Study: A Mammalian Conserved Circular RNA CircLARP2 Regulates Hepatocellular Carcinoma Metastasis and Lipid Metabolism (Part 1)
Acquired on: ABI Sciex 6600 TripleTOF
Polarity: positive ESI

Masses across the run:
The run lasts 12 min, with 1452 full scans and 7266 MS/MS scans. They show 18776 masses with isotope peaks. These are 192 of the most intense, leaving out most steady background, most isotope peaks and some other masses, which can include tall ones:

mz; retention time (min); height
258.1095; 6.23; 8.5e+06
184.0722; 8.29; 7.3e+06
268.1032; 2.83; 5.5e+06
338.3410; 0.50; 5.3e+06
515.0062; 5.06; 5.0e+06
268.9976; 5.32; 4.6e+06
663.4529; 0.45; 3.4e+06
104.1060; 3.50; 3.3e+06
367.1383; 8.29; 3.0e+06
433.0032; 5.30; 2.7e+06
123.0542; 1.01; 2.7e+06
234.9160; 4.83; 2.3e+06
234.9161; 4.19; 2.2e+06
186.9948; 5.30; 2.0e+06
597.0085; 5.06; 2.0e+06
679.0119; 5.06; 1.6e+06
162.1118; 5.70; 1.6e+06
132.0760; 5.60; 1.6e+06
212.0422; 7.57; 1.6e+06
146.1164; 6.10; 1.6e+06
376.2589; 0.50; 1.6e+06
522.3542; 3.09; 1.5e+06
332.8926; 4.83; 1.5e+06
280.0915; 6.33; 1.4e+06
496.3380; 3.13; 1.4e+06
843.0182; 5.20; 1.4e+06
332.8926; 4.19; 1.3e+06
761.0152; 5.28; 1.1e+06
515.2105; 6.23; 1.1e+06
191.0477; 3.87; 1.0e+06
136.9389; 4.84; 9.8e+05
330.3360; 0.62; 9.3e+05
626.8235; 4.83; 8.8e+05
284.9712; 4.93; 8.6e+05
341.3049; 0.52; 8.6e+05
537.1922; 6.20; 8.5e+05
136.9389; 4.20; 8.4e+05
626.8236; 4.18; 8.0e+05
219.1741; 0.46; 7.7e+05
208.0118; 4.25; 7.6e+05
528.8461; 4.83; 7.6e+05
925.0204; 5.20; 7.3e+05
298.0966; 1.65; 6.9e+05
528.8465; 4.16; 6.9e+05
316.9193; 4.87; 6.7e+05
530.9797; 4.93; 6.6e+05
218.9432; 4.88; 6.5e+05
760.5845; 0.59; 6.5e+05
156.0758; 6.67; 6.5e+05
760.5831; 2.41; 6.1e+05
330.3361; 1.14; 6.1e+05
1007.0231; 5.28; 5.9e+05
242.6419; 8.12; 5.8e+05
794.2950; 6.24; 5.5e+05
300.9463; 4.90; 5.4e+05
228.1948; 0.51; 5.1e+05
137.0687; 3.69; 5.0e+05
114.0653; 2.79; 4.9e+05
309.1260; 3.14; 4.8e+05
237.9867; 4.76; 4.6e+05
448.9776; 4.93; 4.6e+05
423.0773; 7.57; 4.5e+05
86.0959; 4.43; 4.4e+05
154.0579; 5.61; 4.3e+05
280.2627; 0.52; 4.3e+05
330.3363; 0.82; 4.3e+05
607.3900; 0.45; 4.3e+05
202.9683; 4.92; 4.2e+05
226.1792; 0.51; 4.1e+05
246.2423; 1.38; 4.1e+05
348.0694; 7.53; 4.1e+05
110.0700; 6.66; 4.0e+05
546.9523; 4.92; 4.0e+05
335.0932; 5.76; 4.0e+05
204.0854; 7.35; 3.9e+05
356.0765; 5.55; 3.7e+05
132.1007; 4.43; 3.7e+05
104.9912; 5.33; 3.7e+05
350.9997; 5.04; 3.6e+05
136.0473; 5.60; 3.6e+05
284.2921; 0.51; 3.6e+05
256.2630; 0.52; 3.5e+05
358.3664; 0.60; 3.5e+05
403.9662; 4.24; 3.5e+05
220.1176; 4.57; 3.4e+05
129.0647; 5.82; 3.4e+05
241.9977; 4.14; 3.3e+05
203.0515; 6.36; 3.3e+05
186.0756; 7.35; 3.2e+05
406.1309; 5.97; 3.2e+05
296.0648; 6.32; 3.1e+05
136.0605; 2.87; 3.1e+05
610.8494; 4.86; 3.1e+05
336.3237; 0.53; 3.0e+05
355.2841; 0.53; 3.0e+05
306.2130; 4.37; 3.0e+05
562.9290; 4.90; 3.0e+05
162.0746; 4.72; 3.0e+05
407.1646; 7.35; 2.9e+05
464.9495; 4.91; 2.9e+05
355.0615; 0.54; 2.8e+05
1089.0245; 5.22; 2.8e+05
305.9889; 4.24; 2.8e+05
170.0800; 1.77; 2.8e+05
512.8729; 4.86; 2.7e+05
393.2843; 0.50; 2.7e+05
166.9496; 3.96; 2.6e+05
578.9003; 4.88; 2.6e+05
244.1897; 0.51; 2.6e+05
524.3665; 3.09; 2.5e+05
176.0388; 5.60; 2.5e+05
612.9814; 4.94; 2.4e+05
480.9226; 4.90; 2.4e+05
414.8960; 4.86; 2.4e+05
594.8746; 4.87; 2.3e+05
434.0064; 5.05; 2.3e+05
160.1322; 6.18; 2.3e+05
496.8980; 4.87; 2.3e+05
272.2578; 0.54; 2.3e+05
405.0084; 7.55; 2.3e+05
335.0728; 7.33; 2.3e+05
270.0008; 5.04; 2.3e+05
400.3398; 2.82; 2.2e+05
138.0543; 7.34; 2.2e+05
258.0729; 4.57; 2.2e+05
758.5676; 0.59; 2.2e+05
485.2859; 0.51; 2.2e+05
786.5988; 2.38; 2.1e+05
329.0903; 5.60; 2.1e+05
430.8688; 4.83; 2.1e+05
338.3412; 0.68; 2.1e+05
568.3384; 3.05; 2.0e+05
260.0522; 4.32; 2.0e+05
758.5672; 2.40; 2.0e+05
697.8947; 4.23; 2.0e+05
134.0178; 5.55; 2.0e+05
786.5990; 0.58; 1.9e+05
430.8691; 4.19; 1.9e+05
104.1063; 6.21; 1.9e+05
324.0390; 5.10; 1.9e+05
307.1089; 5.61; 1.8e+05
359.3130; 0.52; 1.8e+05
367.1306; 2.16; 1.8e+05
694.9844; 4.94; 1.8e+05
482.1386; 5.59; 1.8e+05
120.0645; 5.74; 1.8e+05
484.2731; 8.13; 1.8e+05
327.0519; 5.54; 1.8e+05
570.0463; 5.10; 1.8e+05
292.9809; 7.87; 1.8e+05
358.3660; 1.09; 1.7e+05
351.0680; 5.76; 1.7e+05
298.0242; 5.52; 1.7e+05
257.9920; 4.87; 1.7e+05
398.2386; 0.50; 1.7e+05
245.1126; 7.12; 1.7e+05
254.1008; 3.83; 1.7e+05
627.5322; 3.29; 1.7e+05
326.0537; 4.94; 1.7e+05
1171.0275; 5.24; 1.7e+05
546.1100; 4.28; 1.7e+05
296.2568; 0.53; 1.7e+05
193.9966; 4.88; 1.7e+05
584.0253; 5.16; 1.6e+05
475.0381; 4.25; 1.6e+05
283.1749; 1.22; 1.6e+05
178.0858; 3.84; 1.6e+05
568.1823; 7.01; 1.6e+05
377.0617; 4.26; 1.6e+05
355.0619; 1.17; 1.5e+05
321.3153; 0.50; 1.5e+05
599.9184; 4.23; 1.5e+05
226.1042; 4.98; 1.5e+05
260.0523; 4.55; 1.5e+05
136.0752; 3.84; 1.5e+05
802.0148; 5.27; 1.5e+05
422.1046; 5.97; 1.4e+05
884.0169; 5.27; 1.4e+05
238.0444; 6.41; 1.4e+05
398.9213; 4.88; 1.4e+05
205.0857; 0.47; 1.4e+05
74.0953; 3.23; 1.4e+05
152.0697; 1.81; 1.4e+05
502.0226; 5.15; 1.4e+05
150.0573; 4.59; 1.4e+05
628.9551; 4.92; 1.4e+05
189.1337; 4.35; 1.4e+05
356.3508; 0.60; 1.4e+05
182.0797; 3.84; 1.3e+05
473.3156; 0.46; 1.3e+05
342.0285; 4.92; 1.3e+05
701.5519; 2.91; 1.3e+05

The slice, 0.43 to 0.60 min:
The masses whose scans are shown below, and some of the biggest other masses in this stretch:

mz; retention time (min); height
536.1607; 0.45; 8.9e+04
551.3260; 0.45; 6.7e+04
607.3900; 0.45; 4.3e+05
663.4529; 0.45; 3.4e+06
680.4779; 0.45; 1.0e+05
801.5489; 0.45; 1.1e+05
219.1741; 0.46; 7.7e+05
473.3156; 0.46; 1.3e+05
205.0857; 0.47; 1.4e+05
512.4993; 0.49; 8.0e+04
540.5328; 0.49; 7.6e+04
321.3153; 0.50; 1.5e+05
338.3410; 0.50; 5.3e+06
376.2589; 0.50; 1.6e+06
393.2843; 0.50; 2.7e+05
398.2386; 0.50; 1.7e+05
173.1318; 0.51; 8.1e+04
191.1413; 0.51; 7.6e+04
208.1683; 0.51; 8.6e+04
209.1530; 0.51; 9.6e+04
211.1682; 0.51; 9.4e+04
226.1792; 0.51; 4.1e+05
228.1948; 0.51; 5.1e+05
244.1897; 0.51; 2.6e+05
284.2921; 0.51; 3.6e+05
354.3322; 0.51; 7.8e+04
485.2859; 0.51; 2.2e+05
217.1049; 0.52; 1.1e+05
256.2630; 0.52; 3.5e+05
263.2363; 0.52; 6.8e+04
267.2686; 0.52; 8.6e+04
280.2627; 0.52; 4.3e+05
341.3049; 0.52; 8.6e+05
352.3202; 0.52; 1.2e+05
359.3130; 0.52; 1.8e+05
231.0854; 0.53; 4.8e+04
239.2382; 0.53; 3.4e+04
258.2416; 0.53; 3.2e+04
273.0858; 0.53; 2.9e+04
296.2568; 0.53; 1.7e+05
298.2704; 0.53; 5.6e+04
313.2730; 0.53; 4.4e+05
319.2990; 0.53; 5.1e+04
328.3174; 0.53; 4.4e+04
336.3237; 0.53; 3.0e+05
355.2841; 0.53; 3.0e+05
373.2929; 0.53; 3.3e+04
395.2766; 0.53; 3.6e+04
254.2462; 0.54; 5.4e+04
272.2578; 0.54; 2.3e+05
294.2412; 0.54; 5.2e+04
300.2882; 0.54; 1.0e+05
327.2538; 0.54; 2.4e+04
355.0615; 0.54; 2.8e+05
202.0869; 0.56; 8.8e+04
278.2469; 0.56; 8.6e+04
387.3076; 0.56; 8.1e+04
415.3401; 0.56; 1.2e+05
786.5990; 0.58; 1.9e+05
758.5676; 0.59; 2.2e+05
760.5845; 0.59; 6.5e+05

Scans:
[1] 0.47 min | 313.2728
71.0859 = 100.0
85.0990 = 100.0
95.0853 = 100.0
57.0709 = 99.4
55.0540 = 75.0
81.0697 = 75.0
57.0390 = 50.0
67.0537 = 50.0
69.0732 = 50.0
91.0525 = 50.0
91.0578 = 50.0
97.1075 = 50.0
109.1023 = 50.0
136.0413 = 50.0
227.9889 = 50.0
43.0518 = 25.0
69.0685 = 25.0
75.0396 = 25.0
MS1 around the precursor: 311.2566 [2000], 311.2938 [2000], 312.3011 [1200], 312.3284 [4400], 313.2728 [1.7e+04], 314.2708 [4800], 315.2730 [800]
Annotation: The ion is C19H37O3+.

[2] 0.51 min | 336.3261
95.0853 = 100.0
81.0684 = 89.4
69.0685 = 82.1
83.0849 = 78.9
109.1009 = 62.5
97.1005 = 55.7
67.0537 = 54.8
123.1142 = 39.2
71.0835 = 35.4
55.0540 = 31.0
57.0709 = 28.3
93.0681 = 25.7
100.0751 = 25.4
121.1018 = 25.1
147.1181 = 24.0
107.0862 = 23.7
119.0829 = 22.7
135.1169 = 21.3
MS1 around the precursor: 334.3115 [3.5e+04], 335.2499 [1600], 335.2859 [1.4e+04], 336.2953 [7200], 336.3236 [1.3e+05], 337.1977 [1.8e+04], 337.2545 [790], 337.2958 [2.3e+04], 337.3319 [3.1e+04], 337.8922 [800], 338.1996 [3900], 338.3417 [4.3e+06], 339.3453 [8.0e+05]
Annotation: Tentatively the lipid FA 22:2 amide (C22H41NO, [M+H]+). (p = 0.61).
Peak formulas, by exact mass:
  147.1181 C11H15+
  135.1169 C10H15+
  121.1018 C9H13+
  109.1009 C8H13+
  107.0862 C8H11+
  100.0751 C5H10NO+
  97.1005 C7H13+
  95.0853 C7H11+
  83.0849 C6H11+
  81.0684 C6H9+
  69.0685 C5H9+
  67.0537 C5H7+
  57.0709 C4H9+
  55.0540 C4H7+

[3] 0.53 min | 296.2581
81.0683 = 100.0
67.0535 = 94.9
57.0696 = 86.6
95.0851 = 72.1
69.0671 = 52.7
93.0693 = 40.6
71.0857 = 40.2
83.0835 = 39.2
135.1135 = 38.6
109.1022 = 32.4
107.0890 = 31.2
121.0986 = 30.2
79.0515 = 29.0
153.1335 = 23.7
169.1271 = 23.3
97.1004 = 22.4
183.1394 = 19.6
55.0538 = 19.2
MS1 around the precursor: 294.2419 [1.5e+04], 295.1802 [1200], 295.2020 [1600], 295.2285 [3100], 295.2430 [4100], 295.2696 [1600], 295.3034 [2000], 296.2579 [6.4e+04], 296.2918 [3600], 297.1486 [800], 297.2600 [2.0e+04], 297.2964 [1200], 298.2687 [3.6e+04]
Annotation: The ion is C18H34NO2+. (p = 1.00).
Peak formulas, by exact mass:
  183.1394 C11H19O2+
  109.1022 C8H13+
  97.1004 C7H13+
  95.0851 C7H11+
  93.0693 C7H9+
  81.0683 C6H9+
  71.0857 C5H11+
  67.0535 C5H7+
  57.0696 C4H9+
  55.0538 C4H7+

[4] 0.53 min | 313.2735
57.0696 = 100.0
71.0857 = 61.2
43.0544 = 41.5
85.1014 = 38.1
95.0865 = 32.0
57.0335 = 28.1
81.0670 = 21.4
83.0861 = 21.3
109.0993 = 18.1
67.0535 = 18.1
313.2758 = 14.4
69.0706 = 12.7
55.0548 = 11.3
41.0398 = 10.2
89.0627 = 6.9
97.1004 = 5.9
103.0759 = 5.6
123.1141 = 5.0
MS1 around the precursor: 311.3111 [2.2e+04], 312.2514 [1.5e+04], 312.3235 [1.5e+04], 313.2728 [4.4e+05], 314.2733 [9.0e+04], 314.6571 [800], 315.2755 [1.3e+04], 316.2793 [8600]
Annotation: Likely the lipid MG 16:0 (C19H38O4, [M+H-H2O]+). (p = 0.83).
Peak formulas, by exact mass:
  313.2758 precursor
  103.0759 C5H11O2+
  97.1004 C7H13+
  95.0865 C7H11+
  85.1014 C6H13+
  83.0861 C6H11+
  71.0857 C5H11+
  69.0706 C5H9+
  67.0535 C5H7+
  57.0696 C4H9+
  57.0335 C3H5O+
  55.0548 C4H7+
  43.0544 C3H7+
  41.0398 C3H5+

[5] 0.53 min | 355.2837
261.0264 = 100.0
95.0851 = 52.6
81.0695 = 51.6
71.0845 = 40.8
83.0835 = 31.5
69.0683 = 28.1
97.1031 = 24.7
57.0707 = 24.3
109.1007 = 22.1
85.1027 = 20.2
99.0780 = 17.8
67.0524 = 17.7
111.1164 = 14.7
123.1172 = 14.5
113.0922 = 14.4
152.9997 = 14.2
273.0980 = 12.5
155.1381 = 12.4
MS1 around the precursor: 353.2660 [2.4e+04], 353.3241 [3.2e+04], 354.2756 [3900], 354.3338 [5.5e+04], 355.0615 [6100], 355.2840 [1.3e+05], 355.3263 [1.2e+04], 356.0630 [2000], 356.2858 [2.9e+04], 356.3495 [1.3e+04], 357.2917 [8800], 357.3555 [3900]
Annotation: Best ion formula, uncertain: C21H39O4+. (p = 0.50).
Peak formulas, by exact mass:
  123.1172 C9H15+
  111.1164 C8H15+
  109.1007 C8H13+
  95.0851 C7H11+
  81.0695 C6H9+
  71.0845 C5H11+
  69.0683 C5H9+
  57.0707 C4H9+

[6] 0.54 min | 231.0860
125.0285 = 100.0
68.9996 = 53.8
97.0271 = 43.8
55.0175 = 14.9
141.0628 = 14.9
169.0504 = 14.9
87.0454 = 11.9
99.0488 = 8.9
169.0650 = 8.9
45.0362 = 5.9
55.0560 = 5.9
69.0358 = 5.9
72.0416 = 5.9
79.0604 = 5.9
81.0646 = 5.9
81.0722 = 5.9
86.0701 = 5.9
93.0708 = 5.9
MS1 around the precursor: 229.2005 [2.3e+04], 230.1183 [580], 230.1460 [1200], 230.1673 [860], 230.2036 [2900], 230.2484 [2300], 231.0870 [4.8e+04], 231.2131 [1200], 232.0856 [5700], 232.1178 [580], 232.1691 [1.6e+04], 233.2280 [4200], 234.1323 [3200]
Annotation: Best ion formula, uncertain: C10H15O6+. A better scan would help confirm this. Much of the strong signal is not assigned to this ion.

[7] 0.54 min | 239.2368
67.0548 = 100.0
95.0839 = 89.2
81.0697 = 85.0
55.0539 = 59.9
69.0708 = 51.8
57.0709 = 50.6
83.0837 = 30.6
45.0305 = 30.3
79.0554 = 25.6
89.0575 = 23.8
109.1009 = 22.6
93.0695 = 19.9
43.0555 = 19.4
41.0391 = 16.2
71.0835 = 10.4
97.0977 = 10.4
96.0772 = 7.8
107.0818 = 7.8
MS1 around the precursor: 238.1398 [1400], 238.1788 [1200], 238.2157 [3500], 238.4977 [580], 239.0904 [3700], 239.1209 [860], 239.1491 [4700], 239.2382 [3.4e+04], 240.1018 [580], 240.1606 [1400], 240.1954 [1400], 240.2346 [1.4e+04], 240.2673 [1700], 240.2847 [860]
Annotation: Ion C16H31O+, likely [M+H]+ of C16H30O; structure open. (p = 0.77).
Peak formulas, by exact mass:
  109.1009 C8H13+
  95.0839 C7H11+
  93.0695 C7H9+
  81.0697 C6H9+
  79.0554 C6H7+
  69.0708 C5H9+
  67.0548 C5H7+
  57.0709 C4H9+
  55.0539 C4H7+
  43.0555 C3H7+
  41.0391 C3H5+

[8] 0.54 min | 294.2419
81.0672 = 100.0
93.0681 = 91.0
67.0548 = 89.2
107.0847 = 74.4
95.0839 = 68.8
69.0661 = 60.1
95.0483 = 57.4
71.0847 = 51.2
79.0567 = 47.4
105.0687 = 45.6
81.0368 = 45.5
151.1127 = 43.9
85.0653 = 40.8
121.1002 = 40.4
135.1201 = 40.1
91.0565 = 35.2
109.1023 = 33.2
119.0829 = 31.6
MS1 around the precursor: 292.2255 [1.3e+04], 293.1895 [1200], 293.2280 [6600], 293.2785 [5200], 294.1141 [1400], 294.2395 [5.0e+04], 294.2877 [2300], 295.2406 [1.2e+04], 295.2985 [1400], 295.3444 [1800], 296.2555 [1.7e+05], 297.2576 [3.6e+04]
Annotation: The ion is C18H32NO2+. A better scan would help confirm this. (p = 0.98).
Peak formulas, by exact mass:
  151.1127 C10H15O+
  121.1002 C9H13+
  109.1023 C8H13+
  107.0847 C8H11+
  105.0687 C8H9+
  95.0839 C7H11+
  95.0483 C6H7O+
  85.0653 C5H9O+
  71.0847 C5H11+
  67.0548 C5H7+

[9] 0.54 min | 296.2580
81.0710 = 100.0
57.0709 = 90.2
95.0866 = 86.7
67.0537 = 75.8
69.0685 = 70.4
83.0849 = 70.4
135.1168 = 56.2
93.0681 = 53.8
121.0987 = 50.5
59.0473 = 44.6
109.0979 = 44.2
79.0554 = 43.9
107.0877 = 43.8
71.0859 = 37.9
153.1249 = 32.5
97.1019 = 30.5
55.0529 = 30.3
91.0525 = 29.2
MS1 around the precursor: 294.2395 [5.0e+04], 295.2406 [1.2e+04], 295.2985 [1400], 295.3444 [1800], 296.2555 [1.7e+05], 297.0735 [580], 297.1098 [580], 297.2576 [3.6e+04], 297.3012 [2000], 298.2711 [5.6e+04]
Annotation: The ion is C18H34NO2+. (p = 1.00).
Peak formulas, by exact mass:
  135.1168 C10H15+
  97.1019 C7H13+
  95.0866 C7H11+
  83.0849 C6H11+
  81.0710 C6H9+
  79.0554 C6H7+
  71.0859 C5H11+
  69.0685 C5H9+
  67.0537 C5H7+
  57.0709 C4H9+
  55.0529 C4H7+

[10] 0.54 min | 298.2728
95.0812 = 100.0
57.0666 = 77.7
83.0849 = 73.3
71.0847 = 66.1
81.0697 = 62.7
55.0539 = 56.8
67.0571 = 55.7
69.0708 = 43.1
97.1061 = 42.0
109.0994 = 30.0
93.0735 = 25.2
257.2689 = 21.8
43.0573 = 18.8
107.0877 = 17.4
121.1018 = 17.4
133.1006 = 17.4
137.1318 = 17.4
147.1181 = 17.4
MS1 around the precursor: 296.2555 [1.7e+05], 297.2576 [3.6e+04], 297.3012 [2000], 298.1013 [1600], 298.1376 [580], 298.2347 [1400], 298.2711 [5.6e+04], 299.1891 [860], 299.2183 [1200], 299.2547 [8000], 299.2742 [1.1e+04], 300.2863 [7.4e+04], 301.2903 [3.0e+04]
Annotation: The ion is C18H36NO2+. Much of the strong signal is not assigned to this ion.

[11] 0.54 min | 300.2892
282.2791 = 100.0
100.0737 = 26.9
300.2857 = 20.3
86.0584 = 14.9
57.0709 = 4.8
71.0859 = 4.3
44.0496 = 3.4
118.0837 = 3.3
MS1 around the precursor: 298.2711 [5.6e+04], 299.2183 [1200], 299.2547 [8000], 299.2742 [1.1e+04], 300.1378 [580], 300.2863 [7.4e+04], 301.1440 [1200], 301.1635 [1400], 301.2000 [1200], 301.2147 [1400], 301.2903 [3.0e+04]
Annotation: Tentatively the lipid SPB 18:1;O2 (C18H37NO2, [M+H]+). (p = 0.58).
Peak formulas, by exact mass:
  282.2791 C18H36NO+
  71.0859 C5H11+
  57.0709 C4H9+

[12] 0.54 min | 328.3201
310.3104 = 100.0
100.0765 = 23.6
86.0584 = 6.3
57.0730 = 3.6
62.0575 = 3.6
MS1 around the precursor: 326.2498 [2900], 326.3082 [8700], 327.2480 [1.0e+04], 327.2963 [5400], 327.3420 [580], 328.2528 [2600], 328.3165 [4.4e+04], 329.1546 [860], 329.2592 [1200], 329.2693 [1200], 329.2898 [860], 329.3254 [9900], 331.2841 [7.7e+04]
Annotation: Ion C20H42NO2+, likely [M+H]+ of C20H41NO2; structure open. (p = 0.84).
Peak formulas, by exact mass:
  310.3104 C20H40NO+
  100.0765 C5H10NO+

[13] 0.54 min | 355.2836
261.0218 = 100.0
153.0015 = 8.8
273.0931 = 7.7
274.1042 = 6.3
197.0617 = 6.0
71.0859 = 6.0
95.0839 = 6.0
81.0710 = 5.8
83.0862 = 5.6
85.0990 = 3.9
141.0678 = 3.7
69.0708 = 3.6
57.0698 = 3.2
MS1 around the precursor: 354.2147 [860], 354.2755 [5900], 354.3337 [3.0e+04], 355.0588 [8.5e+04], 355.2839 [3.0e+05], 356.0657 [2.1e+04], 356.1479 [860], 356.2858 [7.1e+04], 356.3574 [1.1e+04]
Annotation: Best ion formula, uncertain: C21H39O4+. Much of the strong signal is not assigned to this ion.

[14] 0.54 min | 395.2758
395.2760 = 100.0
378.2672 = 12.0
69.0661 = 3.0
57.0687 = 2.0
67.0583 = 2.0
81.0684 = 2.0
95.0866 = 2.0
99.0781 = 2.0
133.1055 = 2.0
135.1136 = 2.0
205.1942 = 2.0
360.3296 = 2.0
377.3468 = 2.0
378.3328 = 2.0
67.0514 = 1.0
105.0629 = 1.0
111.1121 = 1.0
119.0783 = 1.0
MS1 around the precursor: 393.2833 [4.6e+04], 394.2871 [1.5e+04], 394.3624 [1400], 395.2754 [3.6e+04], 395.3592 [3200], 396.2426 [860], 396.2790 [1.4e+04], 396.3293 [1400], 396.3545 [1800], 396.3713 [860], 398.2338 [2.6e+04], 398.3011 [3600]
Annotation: The ion is C21H40NaO5+. This ion alone may not settle the call.

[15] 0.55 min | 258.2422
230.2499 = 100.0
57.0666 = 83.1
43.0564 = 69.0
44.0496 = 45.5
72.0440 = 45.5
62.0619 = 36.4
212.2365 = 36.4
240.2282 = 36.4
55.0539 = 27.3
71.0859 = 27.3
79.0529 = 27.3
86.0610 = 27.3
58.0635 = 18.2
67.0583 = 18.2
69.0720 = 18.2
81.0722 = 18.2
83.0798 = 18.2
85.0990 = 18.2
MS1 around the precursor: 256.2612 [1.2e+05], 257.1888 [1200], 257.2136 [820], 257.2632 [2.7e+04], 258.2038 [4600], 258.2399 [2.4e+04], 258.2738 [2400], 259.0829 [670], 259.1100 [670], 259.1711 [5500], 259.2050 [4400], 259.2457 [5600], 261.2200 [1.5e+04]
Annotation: Best ion formula, uncertain: C15H32NO2+.

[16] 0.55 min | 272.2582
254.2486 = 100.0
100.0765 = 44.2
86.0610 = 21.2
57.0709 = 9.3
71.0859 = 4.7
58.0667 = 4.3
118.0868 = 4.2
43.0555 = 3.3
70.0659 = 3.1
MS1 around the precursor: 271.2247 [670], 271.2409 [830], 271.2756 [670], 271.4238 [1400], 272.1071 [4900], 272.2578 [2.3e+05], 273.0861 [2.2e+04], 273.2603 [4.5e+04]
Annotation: The ion is C16H34NO2+. (p = 1.00).
Peak formulas, by exact mass:
  254.2486 C16H32NO+
  118.0868 C5H12NO2+
  100.0765 C5H10NO+
  86.0610 C4H8NO+
  71.0859 C5H11+
  57.0709 C4H9+

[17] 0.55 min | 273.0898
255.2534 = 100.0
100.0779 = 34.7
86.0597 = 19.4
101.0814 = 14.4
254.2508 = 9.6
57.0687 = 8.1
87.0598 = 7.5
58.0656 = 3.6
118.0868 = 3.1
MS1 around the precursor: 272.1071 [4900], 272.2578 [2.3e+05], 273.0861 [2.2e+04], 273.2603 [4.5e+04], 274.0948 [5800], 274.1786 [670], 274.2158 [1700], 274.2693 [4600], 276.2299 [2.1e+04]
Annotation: By mass alone: 86.0597 C4H8NO+, 57.0687 C4H9+.

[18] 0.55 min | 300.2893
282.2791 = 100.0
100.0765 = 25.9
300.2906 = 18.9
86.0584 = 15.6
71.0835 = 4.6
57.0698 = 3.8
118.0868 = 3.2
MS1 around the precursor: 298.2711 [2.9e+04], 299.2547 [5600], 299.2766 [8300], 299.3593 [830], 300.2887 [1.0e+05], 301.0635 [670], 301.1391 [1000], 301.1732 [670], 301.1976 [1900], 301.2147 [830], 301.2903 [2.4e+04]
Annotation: The ion is C18H38NO2+. (p = 1.00).
Peak formulas, by exact mass:
  300.2906 precursor
  282.2791 C18H36NO+
  100.0765 C5H10NO+

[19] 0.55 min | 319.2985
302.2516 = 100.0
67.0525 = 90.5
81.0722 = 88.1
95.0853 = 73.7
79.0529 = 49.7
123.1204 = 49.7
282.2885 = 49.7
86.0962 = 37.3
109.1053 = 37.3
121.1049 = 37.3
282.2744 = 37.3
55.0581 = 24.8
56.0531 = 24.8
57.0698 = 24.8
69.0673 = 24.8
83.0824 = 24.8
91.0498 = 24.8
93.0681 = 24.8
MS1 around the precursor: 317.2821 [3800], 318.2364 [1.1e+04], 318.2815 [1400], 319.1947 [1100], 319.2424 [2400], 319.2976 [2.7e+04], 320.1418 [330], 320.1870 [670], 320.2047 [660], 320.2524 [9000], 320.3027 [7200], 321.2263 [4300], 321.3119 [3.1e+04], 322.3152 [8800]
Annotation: Appears at about the same time as scan 2, and together they fit one molecule, C22H41NO, as [M+H]+ there and [M+H-NH3]+ here. Going by this scan only: By mass alone: 86.0962 C5H12N+, 57.0698 C4H9+.

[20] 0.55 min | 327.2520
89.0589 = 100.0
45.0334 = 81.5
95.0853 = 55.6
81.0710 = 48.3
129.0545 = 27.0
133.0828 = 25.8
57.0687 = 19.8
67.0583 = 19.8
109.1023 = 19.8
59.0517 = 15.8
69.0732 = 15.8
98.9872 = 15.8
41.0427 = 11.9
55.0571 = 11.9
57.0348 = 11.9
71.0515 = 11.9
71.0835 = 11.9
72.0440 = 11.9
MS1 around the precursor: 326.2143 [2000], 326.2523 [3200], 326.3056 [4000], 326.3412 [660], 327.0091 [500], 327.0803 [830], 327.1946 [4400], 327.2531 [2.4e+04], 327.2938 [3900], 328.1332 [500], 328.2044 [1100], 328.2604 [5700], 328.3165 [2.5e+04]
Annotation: Best ion formula, uncertain: C19H35O4+. (p = 0.60).
Peak formulas, by exact mass:
  129.0545 C6H9O3+
  109.1023 C8H13+
  95.0853 C7H11+
  81.0710 C6H9+
  57.0687 C4H9+
  57.0348 C3H5O+
  45.0334 C2H5O+

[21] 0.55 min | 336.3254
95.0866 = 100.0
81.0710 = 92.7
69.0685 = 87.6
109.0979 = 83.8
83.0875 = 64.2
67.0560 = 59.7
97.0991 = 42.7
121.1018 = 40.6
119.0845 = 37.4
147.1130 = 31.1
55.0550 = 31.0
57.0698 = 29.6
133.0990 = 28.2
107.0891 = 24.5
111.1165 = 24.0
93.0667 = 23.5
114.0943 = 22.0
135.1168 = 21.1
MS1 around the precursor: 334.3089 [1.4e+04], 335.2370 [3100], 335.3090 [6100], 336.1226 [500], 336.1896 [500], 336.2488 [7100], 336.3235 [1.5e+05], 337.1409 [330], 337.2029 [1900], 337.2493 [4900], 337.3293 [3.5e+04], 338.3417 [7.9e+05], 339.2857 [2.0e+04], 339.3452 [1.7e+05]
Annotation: The ion is C22H42NO+. Much of the strong signal is not assigned to this ion.

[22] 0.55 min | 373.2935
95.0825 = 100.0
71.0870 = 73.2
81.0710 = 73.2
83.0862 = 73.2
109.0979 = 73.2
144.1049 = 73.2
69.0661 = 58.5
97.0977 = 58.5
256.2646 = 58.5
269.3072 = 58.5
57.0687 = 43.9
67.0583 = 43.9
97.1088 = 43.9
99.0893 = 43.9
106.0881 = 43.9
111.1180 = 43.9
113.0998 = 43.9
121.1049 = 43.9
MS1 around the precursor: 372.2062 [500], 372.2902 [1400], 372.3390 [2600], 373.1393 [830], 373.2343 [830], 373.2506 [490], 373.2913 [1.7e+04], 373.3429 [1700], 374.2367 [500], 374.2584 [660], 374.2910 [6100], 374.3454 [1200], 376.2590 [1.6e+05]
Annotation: The ion is C21H41O5+. A better scan would help confirm this. Much of the strong signal is not assigned to this ion.

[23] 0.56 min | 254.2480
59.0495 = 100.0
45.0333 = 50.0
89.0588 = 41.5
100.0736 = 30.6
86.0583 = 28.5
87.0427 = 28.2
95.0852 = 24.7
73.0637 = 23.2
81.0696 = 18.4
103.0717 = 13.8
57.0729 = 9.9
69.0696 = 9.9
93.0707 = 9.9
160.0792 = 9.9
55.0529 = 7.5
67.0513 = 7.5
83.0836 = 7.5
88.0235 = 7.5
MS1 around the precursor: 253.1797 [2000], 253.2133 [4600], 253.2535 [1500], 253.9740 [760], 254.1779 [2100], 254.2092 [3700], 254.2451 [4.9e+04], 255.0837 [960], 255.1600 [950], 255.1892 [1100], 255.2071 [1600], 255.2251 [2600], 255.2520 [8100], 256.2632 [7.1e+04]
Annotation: Best ion formula, uncertain: C16H32NO+. A better scan would help confirm this. (p = 0.79).
Peak formulas, by exact mass:
  95.0852 C7H11+
  93.0707 C7H9+
  81.0696 C6H9+
  73.0637 C4H9O+
  69.0696 C5H9+
  59.0495 C3H7O+
  55.0529 C4H7+
  45.0333 C2H5O+

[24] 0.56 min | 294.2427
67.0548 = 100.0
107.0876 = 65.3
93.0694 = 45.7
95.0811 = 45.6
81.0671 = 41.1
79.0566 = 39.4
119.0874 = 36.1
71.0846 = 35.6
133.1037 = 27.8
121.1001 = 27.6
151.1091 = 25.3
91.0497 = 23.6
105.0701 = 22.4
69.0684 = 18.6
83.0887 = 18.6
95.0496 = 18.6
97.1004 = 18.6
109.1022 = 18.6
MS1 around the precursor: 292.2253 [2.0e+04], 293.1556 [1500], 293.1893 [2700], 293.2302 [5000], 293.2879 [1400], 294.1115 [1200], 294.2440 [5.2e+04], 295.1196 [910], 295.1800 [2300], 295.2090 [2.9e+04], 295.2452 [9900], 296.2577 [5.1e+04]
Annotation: The ion is C16H33NNaO2+. This ion alone may not settle the call.

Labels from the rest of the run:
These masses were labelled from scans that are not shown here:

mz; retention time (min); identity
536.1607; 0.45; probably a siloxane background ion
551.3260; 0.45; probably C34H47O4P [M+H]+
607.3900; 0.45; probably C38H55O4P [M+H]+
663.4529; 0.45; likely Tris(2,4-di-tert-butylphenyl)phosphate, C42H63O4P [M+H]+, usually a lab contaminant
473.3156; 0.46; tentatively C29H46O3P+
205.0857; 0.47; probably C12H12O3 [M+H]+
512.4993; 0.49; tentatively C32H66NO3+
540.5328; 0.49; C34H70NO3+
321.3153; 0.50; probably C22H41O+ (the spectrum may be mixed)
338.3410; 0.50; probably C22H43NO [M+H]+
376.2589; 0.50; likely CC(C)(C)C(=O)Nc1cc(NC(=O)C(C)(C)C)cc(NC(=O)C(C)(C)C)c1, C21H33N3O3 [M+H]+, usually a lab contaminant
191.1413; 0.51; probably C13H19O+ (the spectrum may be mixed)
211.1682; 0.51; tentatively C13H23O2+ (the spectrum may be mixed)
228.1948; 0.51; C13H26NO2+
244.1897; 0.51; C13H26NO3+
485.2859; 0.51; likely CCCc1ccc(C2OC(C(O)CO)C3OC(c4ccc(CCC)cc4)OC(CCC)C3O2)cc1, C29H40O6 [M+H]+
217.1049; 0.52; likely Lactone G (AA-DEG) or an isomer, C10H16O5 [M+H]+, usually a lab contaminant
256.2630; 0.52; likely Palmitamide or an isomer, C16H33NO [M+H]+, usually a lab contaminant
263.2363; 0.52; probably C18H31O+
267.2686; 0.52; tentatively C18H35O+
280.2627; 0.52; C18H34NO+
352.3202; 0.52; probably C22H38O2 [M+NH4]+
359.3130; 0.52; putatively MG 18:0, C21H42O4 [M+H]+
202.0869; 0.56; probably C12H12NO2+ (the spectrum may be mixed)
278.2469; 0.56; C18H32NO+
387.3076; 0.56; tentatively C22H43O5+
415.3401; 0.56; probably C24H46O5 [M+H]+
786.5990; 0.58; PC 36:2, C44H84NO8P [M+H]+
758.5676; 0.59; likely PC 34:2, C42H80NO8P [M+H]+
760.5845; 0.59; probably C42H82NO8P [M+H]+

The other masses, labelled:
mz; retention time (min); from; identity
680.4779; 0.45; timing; probably [M+NH4]+ of the molecule that gives 663.4529 (likely Tris(2,4-di-tert-butylphenyl)phosphate), usually a lab contaminant
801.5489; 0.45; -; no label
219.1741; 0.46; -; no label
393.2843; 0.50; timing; probably [M+NH4]+ of the molecule that gives 376.2589 (C21H33N3O3), usually a lab contaminant
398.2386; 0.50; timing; probably [M+Na]+ of the molecule that gives 376.2589 (C21H33N3O3), usually a lab contaminant
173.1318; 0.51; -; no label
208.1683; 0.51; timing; probably [M+H-2H2O]+ of the molecule that gives 244.1897 (C13H25NO3)
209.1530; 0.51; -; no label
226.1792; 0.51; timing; probably [M+H-H2O]+ of the molecule that gives 244.1897 (C13H25NO3)
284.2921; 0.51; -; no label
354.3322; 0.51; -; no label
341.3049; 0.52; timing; probably [M+H-H2O]+ of the molecule that gives 359.3130 (putatively MG 18:0)
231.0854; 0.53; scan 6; tentatively C10H15O6+ (the spectrum may be mixed)
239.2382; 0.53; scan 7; probably C16H30O [M+H]+
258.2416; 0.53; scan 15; tentatively C15H32NO2+
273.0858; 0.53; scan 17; no label
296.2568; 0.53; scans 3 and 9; C18H34NO2+
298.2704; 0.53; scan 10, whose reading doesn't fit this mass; no label
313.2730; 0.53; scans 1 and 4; likely MG 16:0, C19H38O4 [M+H-H2O]+
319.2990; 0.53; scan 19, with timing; probably [M+H-NH3]+ of the molecule that gives 336.3237 (tentatively FA 22:2 amide), usually a lab contaminant
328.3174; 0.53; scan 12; probably C20H41NO2 [M+H]+
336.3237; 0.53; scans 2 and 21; tentatively FA 22:2 amide, C22H41NO [M+H]+, usually a lab contaminant
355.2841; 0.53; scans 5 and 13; tentatively C21H39O4+
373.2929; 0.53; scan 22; probably C21H41O5+ (the spectrum may be mixed)
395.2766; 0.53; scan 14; probably C21H40NaO5+
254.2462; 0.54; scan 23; tentatively C16H32NO+
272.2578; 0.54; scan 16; C16H34NO2+
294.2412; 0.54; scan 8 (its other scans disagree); probably C18H32NO2+
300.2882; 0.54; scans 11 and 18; tentatively SPB 18:1;O2, C18H37NO2 [M+H]+
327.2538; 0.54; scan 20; tentatively C19H35O4+
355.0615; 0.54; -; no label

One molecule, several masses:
- At 0.45 min, 2 masses probably come from one molecule, likely Tris(2,4-di-tert-butylphenyl)phosphate (C42H63O4P), usually a lab contaminant: 663.4529 [M+H]+ and 680.4779 [M+NH4]+.
- At 0.50 min, 3 masses probably come from one molecule, likely CC(C)(C)C(=O)Nc1cc(NC(=O)C(C)(C)C)cc(NC(=O)C(C)(C)C)c1 (C21H33N3O3), usually a lab contaminant: 376.2589 [M+H]+, 398.2386 [M+Na]+ and 393.2843 [M+NH4]+.
- At 0.51 min, 3 masses probably come from one molecule, C13H25NO3: 244.1897 [M+H]+, 226.1792 [M+H-H2O]+ and 208.1683 [M+H-2H2O]+.
- At 0.52 min, 2 masses probably come from one molecule, putatively MG 18:0 (C21H42O4): 359.3130 [M+H]+ and 341.3049 [M+H-H2O]+.
- At 0.53 min, 2 masses probably come from one molecule, tentatively FA 22:2 amide (C22H41NO), usually a lab contaminant: 336.3237 [M+H]+ and 319.2990 [M+H-NH3]+.